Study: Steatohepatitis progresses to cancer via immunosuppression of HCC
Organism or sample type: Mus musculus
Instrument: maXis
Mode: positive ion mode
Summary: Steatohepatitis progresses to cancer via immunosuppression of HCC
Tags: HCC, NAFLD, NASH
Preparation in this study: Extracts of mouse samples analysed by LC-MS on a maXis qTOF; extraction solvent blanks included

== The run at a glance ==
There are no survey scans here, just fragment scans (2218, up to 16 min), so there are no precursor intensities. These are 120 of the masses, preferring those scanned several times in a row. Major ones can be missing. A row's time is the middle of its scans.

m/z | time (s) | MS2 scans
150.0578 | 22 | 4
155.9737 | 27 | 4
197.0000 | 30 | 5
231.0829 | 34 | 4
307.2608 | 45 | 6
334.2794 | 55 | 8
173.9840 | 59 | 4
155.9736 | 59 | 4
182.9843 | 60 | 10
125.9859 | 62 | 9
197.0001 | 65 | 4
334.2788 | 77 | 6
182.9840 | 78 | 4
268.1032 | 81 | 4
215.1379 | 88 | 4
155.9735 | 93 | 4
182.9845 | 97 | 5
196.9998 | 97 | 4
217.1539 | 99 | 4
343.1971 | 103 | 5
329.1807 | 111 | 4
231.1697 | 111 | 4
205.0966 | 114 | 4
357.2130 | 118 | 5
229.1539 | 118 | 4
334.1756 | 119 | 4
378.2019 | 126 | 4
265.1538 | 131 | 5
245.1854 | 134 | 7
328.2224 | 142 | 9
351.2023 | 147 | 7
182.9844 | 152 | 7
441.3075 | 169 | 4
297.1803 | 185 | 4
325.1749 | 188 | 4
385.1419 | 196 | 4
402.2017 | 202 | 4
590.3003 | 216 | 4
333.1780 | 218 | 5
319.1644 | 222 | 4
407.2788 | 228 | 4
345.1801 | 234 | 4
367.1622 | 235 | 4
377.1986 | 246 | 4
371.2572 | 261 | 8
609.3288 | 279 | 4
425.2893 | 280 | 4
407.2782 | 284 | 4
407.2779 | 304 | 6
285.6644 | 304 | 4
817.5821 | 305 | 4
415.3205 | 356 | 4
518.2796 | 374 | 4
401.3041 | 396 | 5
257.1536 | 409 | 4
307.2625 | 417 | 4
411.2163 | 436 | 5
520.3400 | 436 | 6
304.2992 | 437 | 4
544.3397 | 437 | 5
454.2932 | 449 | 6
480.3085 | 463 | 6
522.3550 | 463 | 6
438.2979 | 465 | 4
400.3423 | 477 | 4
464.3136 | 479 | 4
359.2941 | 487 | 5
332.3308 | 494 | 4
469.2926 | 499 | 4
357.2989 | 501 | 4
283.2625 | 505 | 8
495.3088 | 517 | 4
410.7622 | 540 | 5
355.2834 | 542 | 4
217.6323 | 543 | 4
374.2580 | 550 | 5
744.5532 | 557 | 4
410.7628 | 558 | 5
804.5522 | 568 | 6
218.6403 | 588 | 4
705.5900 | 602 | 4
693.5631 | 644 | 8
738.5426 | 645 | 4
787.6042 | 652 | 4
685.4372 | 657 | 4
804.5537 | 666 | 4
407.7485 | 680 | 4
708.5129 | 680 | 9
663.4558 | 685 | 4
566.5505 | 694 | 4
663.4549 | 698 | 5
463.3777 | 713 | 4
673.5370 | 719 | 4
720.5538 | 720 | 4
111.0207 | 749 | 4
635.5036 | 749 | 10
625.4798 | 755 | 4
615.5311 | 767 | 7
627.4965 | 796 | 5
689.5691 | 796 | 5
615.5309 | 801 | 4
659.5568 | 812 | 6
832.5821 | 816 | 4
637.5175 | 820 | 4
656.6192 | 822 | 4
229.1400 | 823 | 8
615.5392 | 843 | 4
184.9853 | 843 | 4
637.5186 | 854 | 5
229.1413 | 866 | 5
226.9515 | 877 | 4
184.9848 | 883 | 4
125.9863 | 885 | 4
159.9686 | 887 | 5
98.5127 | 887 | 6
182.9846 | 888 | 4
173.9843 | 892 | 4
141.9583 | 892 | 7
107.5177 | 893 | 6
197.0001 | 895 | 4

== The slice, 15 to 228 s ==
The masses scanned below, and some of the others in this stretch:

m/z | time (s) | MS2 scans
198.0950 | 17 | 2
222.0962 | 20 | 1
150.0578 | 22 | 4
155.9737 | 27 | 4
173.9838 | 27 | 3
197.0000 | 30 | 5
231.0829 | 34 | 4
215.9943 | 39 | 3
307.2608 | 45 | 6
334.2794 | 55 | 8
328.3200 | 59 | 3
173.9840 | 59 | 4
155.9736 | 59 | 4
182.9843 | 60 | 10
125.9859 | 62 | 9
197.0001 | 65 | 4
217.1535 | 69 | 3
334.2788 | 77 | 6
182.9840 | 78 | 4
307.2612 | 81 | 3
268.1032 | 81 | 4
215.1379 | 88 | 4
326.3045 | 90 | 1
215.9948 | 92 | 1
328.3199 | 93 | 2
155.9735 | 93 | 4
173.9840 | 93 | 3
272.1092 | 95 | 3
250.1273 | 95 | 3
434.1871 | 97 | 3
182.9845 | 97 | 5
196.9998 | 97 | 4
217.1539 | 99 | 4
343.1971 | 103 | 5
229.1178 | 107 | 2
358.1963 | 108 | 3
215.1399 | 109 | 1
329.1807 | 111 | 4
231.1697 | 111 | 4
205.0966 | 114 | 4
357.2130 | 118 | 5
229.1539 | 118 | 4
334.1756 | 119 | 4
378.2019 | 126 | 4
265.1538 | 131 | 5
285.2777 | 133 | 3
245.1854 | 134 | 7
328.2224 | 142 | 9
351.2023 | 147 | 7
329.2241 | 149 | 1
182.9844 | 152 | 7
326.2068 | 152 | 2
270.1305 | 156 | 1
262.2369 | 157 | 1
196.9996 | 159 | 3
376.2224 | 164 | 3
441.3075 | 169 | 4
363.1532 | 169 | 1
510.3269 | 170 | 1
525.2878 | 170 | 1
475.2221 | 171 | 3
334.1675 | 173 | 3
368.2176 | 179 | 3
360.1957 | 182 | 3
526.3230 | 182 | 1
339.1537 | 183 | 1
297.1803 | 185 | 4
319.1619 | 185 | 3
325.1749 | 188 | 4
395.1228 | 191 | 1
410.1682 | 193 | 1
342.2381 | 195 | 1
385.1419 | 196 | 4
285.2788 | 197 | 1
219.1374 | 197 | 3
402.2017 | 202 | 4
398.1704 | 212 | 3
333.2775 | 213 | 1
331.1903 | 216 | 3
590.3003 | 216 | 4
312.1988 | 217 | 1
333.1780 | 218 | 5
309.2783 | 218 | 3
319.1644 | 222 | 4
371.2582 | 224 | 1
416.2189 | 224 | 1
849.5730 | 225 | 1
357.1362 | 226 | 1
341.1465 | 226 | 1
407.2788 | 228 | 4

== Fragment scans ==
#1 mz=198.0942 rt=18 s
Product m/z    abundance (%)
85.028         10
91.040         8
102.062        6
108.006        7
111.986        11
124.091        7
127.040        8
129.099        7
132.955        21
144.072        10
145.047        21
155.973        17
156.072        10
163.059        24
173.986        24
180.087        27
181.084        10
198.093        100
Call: No confident formula. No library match.

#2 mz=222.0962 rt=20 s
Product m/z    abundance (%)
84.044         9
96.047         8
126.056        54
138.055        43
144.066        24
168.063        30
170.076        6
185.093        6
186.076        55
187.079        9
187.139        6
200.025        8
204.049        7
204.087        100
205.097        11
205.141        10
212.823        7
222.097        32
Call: Tentatively N-acetylglucosamine, CC(=O)NC1C(O)OC(CO)C(O)C1O or a related isomer (C8H15NO6, [M+H]+).
Annotated peaks:
84.044: C4H6NO+
126.056: C6H8NO2+
138.055: C7H8NO2+
186.076: C8H12NO4+
204.087: C8H14NO5+
222.097: C8H16NO6+ (precursor)

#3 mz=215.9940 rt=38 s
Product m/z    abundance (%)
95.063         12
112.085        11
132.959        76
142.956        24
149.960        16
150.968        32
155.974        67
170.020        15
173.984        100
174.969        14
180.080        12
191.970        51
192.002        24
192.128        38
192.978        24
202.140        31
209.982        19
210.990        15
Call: Likely inorganic or metal-containing ion. A better scan would help confirm this.

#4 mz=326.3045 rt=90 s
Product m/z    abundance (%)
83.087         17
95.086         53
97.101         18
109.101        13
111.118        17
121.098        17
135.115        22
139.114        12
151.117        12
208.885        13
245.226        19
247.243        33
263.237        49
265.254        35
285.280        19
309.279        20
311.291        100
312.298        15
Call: Ion formula C20H40NO2+; adduct and structure open.

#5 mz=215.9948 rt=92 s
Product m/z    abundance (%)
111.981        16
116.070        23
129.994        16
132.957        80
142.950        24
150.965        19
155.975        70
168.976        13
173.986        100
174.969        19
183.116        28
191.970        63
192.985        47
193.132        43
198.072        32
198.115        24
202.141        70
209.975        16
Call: Likely inorganic or metal-containing ion. A better scan would help confirm this.

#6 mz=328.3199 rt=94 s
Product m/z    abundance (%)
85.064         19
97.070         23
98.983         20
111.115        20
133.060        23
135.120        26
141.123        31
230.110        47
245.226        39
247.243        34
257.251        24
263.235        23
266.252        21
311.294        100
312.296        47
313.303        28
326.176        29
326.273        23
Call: Ion formula C20H42NO2+; adduct and structure open. Some main peaks are unassigned, so the spectrum may be mixed.

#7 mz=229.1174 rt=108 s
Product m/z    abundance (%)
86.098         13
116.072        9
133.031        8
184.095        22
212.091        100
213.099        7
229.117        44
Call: C10H17N2O4+; most likely C10H16N2O4 as [M+H]+. No structure assigned. Class: Carboxylic acids and derivatives. A better scan would help confirm this.
Annotated peaks:
212.091: C10H14NO4+
229.117: C10H17N2O4+ (precursor)
Possible structures for C10H16N2O4 [M+H]+ (probability):
0.18 NC(=O)CCCC(=O)N1CCCC1C(=O)O (in silico)
0.82 other

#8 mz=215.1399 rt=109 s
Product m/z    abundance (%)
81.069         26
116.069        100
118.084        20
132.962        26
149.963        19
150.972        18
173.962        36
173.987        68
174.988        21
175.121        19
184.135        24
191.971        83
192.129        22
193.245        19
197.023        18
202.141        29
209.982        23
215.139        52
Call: Best ion formula, uncertain: C10H19N2O3+. A better scan would help confirm this. Some main peaks are unassigned, so the spectrum may be mixed.

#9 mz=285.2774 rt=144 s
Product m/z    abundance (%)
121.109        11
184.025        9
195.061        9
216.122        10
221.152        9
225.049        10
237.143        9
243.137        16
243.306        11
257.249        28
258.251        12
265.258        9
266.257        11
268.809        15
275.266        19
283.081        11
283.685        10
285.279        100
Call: Best ion formula, uncertain: C18H37O2+. A better scan would help confirm this.

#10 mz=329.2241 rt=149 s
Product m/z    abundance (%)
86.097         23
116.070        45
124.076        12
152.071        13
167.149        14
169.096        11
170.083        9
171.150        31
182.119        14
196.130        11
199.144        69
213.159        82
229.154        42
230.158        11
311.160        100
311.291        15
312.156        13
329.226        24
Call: Small ions: 171.150 C9H19N2O+, 152.071 C8H10NO2+, 124.076 C7H10NO+, 116.070 C5H10NO2+, 86.097 C5H12N+. Possible markers: 86.097 (leucine or isoleucine immonium). No confident formula. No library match.

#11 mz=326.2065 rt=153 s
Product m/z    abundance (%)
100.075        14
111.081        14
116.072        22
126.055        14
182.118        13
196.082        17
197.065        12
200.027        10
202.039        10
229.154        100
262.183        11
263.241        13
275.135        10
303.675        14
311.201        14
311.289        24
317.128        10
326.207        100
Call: Best ion formula, uncertain: C16H28N3O4+.
Annotated peaks:
100.075: C5H10NO+
126.055: C6H8NO2+
182.118: C10H16NO2+
229.154: C11H21N2O3+
326.207: C16H28N3O4+ (precursor)
Possible structures for C16H27N3O4 [M+H]+ (probability):
0.20 CC(C)C(NC(=O)C1CCN(C(=O)C2CCCN2)CC1)C(=O)O
0.05 Pro-Pro-Leu, CC(C)CC(NC(=O)C1CCCN1C(=O)C1CCCN1)C(=O)O
0.04 Pro-Pro-Ile, CCC(C)C(NC(=O)C1CCCN1C(=O)C1CCCN1)C(=O)O
0.04 Pro-Ile-Pro, CCC(C)C(NC(=O)C1CCCN1)C(=O)N1CCCC1C(=O)O
0.67 other

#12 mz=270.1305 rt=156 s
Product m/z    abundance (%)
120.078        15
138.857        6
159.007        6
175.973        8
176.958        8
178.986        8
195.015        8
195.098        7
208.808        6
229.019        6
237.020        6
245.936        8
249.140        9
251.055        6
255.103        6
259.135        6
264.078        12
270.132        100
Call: Best ion formula, uncertain: C11H21NNaO5+. This ion alone may not settle the call.

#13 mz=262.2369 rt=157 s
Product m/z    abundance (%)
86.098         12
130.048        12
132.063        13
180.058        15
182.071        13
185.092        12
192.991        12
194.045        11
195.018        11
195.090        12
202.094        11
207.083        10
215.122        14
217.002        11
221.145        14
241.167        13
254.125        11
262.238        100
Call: Best ion formula, uncertain: C14H32NO3+. A better scan would help confirm this. Some main peaks are unassigned, so the spectrum may be mixed.

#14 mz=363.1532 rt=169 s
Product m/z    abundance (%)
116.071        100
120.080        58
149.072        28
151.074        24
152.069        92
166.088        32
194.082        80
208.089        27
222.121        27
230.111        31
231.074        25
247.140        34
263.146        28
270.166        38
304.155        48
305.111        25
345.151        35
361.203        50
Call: Small ions: 120.080 C8H10N+, 116.071 C5H10NO2+. Possible markers: 120.080 (phenylalanine immonium). No confident formula. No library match.

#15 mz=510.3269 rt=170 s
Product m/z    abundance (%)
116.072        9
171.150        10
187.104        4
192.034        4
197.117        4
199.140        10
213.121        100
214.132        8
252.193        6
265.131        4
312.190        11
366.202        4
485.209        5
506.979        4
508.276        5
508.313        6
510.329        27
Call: Best ion formula, uncertain: C25H44N5O6+.
Annotated peaks:
197.117: C11H17O3+
213.121: C8H15N5O2+•
214.132: C13H16N3+
312.190: C15H26N3O4+
366.202: C18H28N3O5+
510.329: C25H44N5O6+ (precursor)
Possible structures for C25H43N5O6 [M+H]+ (probability):
0.15 CC(C)CC(N)C(=O)NC(C)C(=O)NC(CC(C)C)C(=O)N1CCCC1C(=O)N1CCCC1C(=O)O
0.08 CCC(C)C(NC(=O)C(C)N)C(=O)NC(CC(C)C)C(=O)N1CCCC1C(=O)N1CCCC1C(=O)O
0.05 CC(C)CC(N)C(=O)NC(CC(C)C)C(=O)NC(C)C(=O)N1CCCC1C(=O)N1CCCC1C(=O)O (in silico)
0.04 CC(C)C(N)C(=O)NC(C(=O)NC(C(=O)N1CCCC1C(=O)N1CCCC1C(=O)O)C(C)C)C(C)C
0.68 other

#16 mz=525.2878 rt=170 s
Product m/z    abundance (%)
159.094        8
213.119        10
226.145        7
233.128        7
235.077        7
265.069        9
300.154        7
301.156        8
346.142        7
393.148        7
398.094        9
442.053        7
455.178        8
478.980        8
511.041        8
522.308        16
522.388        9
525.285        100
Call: Best ion formula, uncertain: C22H46NaO12+. This ion alone may not settle the call.

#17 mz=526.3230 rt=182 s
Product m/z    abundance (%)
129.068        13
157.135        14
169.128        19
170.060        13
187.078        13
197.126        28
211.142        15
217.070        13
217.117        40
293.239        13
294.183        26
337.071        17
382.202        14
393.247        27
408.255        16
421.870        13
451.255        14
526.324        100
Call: C25H44N5O7+; most likely C25H43N5O7 as [M+H]+. No structure assigned. A better scan would help confirm this.
Annotated peaks:
170.060: C11H8NO+
197.126: C8H15N5O+•
217.070: C9H13O6+
217.117: C9H17N2O4+
294.183: C17H26O4+•
382.202: C23H28NO4+
393.247: C20H33N4O4+
451.255: C22H35N4O6+
526.324: C25H44N5O7+ (precursor)

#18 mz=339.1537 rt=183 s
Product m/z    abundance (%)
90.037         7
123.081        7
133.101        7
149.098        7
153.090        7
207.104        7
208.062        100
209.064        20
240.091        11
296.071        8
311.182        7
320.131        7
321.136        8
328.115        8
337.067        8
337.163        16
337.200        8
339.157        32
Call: Small ions: 133.101 C10H13+, 123.081 C8H11O+. No confident formula. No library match.

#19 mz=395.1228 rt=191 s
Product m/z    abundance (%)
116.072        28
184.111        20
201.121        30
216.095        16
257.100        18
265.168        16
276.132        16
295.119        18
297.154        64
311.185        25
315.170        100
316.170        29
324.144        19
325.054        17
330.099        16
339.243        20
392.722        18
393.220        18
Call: No confident formula. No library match.

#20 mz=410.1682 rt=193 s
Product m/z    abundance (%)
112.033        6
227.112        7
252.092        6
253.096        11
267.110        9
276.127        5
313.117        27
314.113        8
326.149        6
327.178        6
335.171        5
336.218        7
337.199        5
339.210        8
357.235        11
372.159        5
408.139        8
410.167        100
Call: C20H25N3NaO5+; most likely C20H25N3O5 as [M+Na]+. No structure assigned. This ion alone may not settle the call.
Annotated peaks:
267.110: C14H16N2NaO2+
313.117: C17H17N2O4+
326.149: C18H20N3O3+
335.171: C19H24N2NaO2+
410.167: C20H25N3NaO5+ (precursor)

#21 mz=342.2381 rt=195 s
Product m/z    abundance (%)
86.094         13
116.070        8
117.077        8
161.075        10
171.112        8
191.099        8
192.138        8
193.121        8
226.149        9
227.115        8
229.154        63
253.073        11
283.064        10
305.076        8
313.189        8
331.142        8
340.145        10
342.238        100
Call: Best ion formula, uncertain: C17H32N3O4+.

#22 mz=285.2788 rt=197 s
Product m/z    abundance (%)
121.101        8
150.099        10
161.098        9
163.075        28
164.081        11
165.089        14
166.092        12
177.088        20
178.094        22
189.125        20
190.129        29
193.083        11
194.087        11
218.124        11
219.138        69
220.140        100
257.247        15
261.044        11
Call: Best ion formula, uncertain: C18H37O2+. A better scan would help confirm this. Some main peaks are unassigned, so the spectrum may be mixed.

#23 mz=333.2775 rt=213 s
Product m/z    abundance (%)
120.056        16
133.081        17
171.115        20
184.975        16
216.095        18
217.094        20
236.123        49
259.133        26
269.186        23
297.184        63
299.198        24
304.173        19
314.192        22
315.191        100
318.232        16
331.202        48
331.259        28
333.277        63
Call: Best ion formula, uncertain: C20H38NaO2+. This ion alone may not settle the call. Some main peaks are unassigned, so the spectrum may be mixed.

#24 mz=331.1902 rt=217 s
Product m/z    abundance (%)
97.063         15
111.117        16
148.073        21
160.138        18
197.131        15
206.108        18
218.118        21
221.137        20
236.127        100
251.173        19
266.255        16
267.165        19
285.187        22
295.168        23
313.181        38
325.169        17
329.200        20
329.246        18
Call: Ion formula C20H27O4+; adduct and structure open. Some main peaks are unassigned, so the spectrum may be mixed.

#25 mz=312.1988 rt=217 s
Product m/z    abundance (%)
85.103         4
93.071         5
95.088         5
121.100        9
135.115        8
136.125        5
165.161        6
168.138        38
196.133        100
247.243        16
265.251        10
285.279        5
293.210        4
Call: Best ion formula, uncertain: C16H27N2O4+. What was isolated is the M+1 isotope of that ion.

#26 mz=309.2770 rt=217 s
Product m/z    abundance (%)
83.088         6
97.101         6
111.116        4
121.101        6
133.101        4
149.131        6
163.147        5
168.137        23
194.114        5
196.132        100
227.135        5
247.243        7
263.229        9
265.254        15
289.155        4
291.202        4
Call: Best ion formula, uncertain: C20H37O2+. A better scan would help confirm this. Some main peaks are unassigned, so the spectrum may be mixed.

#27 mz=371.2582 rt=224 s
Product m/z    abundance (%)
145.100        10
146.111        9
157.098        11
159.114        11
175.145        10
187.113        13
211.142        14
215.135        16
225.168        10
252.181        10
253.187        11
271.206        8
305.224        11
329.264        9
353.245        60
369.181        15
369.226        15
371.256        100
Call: Best ion formula, uncertain: C24H35O3+. May be an in-source fragment.

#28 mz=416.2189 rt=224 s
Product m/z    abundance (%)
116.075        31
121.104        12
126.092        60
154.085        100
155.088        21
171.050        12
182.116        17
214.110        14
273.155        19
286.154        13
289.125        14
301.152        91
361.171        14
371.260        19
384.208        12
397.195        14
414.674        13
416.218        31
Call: C22H30N3O5+; most likely C22H29N3O5 as [M+H]+. No structure assigned. A better scan would help confirm this.
Annotated peaks:
126.092: C7H12NO+
154.085: C8H12NO2+
182.116: C10H16NO2+
214.110: C13H14N2O+•
286.154: C16H20N3O2+
301.152: C17H21N2O3+
416.218: C22H30N3O5+ (precursor)

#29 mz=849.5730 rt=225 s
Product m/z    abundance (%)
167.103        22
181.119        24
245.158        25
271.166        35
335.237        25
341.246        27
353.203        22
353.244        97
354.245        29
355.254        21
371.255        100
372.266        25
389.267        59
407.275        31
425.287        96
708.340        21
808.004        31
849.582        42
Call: Best ion formula, uncertain: C48H81O12+.

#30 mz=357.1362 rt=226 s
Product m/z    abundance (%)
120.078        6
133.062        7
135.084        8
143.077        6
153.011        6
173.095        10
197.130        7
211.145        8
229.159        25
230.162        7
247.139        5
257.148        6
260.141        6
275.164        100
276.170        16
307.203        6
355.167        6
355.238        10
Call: Best ion formula, uncertain: C17H25O6S+.
Annotated peaks:
135.084: C6H15OS+
173.095: C12H13O+
229.159: C16H21O+
275.164: C17H23O3+

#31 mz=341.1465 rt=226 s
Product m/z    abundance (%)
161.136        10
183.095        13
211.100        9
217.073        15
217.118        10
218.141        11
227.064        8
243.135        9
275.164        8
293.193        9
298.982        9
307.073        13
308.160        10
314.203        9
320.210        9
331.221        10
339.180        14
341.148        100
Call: Best ion formula, uncertain: C17H22N2NaO4+. This ion alone may not settle the call.

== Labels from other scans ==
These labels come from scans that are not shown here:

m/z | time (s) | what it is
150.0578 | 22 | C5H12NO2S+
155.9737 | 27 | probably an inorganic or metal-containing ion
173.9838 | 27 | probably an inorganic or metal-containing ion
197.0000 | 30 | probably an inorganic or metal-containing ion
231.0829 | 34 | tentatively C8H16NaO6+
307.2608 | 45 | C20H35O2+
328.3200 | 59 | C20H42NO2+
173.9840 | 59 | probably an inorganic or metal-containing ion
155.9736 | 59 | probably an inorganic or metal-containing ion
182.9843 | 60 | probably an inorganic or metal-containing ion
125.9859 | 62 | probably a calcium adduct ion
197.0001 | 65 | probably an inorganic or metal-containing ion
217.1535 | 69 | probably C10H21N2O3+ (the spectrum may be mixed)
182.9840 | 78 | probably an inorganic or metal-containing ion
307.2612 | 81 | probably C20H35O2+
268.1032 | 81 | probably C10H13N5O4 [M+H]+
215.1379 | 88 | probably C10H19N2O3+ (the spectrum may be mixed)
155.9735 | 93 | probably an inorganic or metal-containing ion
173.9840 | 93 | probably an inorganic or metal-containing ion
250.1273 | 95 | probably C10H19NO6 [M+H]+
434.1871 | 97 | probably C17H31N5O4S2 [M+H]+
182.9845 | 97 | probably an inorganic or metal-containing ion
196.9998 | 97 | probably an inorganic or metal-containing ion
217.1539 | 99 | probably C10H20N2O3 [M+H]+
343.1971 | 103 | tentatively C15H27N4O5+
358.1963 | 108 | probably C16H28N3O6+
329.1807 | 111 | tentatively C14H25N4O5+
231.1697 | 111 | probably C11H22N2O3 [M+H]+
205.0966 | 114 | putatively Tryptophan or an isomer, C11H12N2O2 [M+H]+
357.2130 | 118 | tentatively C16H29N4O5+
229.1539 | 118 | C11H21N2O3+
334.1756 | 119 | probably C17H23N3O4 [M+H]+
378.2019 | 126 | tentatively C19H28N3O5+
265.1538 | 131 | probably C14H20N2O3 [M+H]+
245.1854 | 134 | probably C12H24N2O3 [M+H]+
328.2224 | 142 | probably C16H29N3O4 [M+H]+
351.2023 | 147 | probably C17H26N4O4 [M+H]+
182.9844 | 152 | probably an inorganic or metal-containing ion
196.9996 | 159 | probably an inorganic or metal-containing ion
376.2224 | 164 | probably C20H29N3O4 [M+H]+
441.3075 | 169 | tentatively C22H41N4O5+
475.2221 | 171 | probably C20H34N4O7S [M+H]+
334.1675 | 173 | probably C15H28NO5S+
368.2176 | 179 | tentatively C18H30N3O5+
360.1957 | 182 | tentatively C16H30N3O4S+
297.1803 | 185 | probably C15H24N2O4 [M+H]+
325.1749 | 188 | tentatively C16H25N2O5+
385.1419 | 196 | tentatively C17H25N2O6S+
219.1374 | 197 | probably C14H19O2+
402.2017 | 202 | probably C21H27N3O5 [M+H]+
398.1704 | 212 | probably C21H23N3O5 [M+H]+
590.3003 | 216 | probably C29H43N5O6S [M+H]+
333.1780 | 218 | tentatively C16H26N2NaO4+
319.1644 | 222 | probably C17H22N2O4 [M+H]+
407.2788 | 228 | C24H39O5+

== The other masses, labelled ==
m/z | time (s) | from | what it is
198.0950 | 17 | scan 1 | no label
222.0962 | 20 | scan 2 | tentatively N-acetylglucosamine or an isomer, C8H15NO6 [M+H]+
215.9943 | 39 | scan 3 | probably an inorganic or metal-containing ion
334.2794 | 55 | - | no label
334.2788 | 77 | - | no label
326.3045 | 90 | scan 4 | probably C20H40NO2+
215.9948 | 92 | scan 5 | probably an inorganic or metal-containing ion
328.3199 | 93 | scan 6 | probably C20H42NO2+ (the spectrum may be mixed)
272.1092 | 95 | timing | probably [M+Na]+ of the molecule that gives 250.1273 (C10H19NO6)
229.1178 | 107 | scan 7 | probably C10H16N2O4 [M+H]+
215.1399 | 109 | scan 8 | tentatively C10H19N2O3+ (the spectrum may be mixed)
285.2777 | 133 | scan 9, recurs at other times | tentatively C18H37O2+ (perhaps background, or a peak's tail)
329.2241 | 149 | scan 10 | no label
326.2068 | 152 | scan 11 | tentatively C16H28N3O4+
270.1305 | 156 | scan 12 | tentatively C11H21NNaO5+
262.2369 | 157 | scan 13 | tentatively C14H32NO3+ (the spectrum may be mixed)
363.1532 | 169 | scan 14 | no label
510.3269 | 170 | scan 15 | tentatively C25H44N5O6+
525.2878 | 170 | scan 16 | tentatively C22H46NaO12+
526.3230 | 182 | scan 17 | probably C25H43N5O7 [M+H]+
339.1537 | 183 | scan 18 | no label
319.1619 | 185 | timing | probably [M+Na]+ of the molecule that gives 297.1803 (C15H24N2O4)
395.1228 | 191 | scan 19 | no label
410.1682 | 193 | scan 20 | probably C20H25N3O5 [M+Na]+
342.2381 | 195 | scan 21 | tentatively C17H32N3O4+
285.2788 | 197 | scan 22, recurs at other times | tentatively C18H37O2+ (the spectrum may be mixed) (perhaps background, or a peak's tail)
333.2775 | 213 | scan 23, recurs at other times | tentatively C20H38NaO2+ (the spectrum may be mixed) (perhaps background, or a peak's tail)
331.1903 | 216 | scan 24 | probably C20H27O4+ (the spectrum may be mixed)
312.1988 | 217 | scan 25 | perhaps an isotope peak of C16H27N2O4+
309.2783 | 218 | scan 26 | tentatively C20H37O2+ (the spectrum may be mixed)
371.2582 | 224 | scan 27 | tentatively C24H35O3+
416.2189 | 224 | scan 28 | probably C22H29N3O5 [M+H]+
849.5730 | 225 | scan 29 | tentatively C48H81O12+
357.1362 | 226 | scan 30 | tentatively C17H25O6S+
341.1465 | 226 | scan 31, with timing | probably [M+Na]+ of the molecule that gives 319.1644 (C17H22N2O4)

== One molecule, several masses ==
- At 95 s, 2 masses probably come from one molecule, C10H19NO6: 250.1273 [M+H]+ and 272.1092 [M+Na]+.
- At 185 s, 2 masses probably come from one molecule, C15H24N2O4: 297.1803 [M+H]+ and 319.1619 [M+Na]+.
- At 222 s, 2 masses probably come from one molecule, C17H22N2O4: 319.1644 [M+H]+ and 341.1465 [M+Na]+.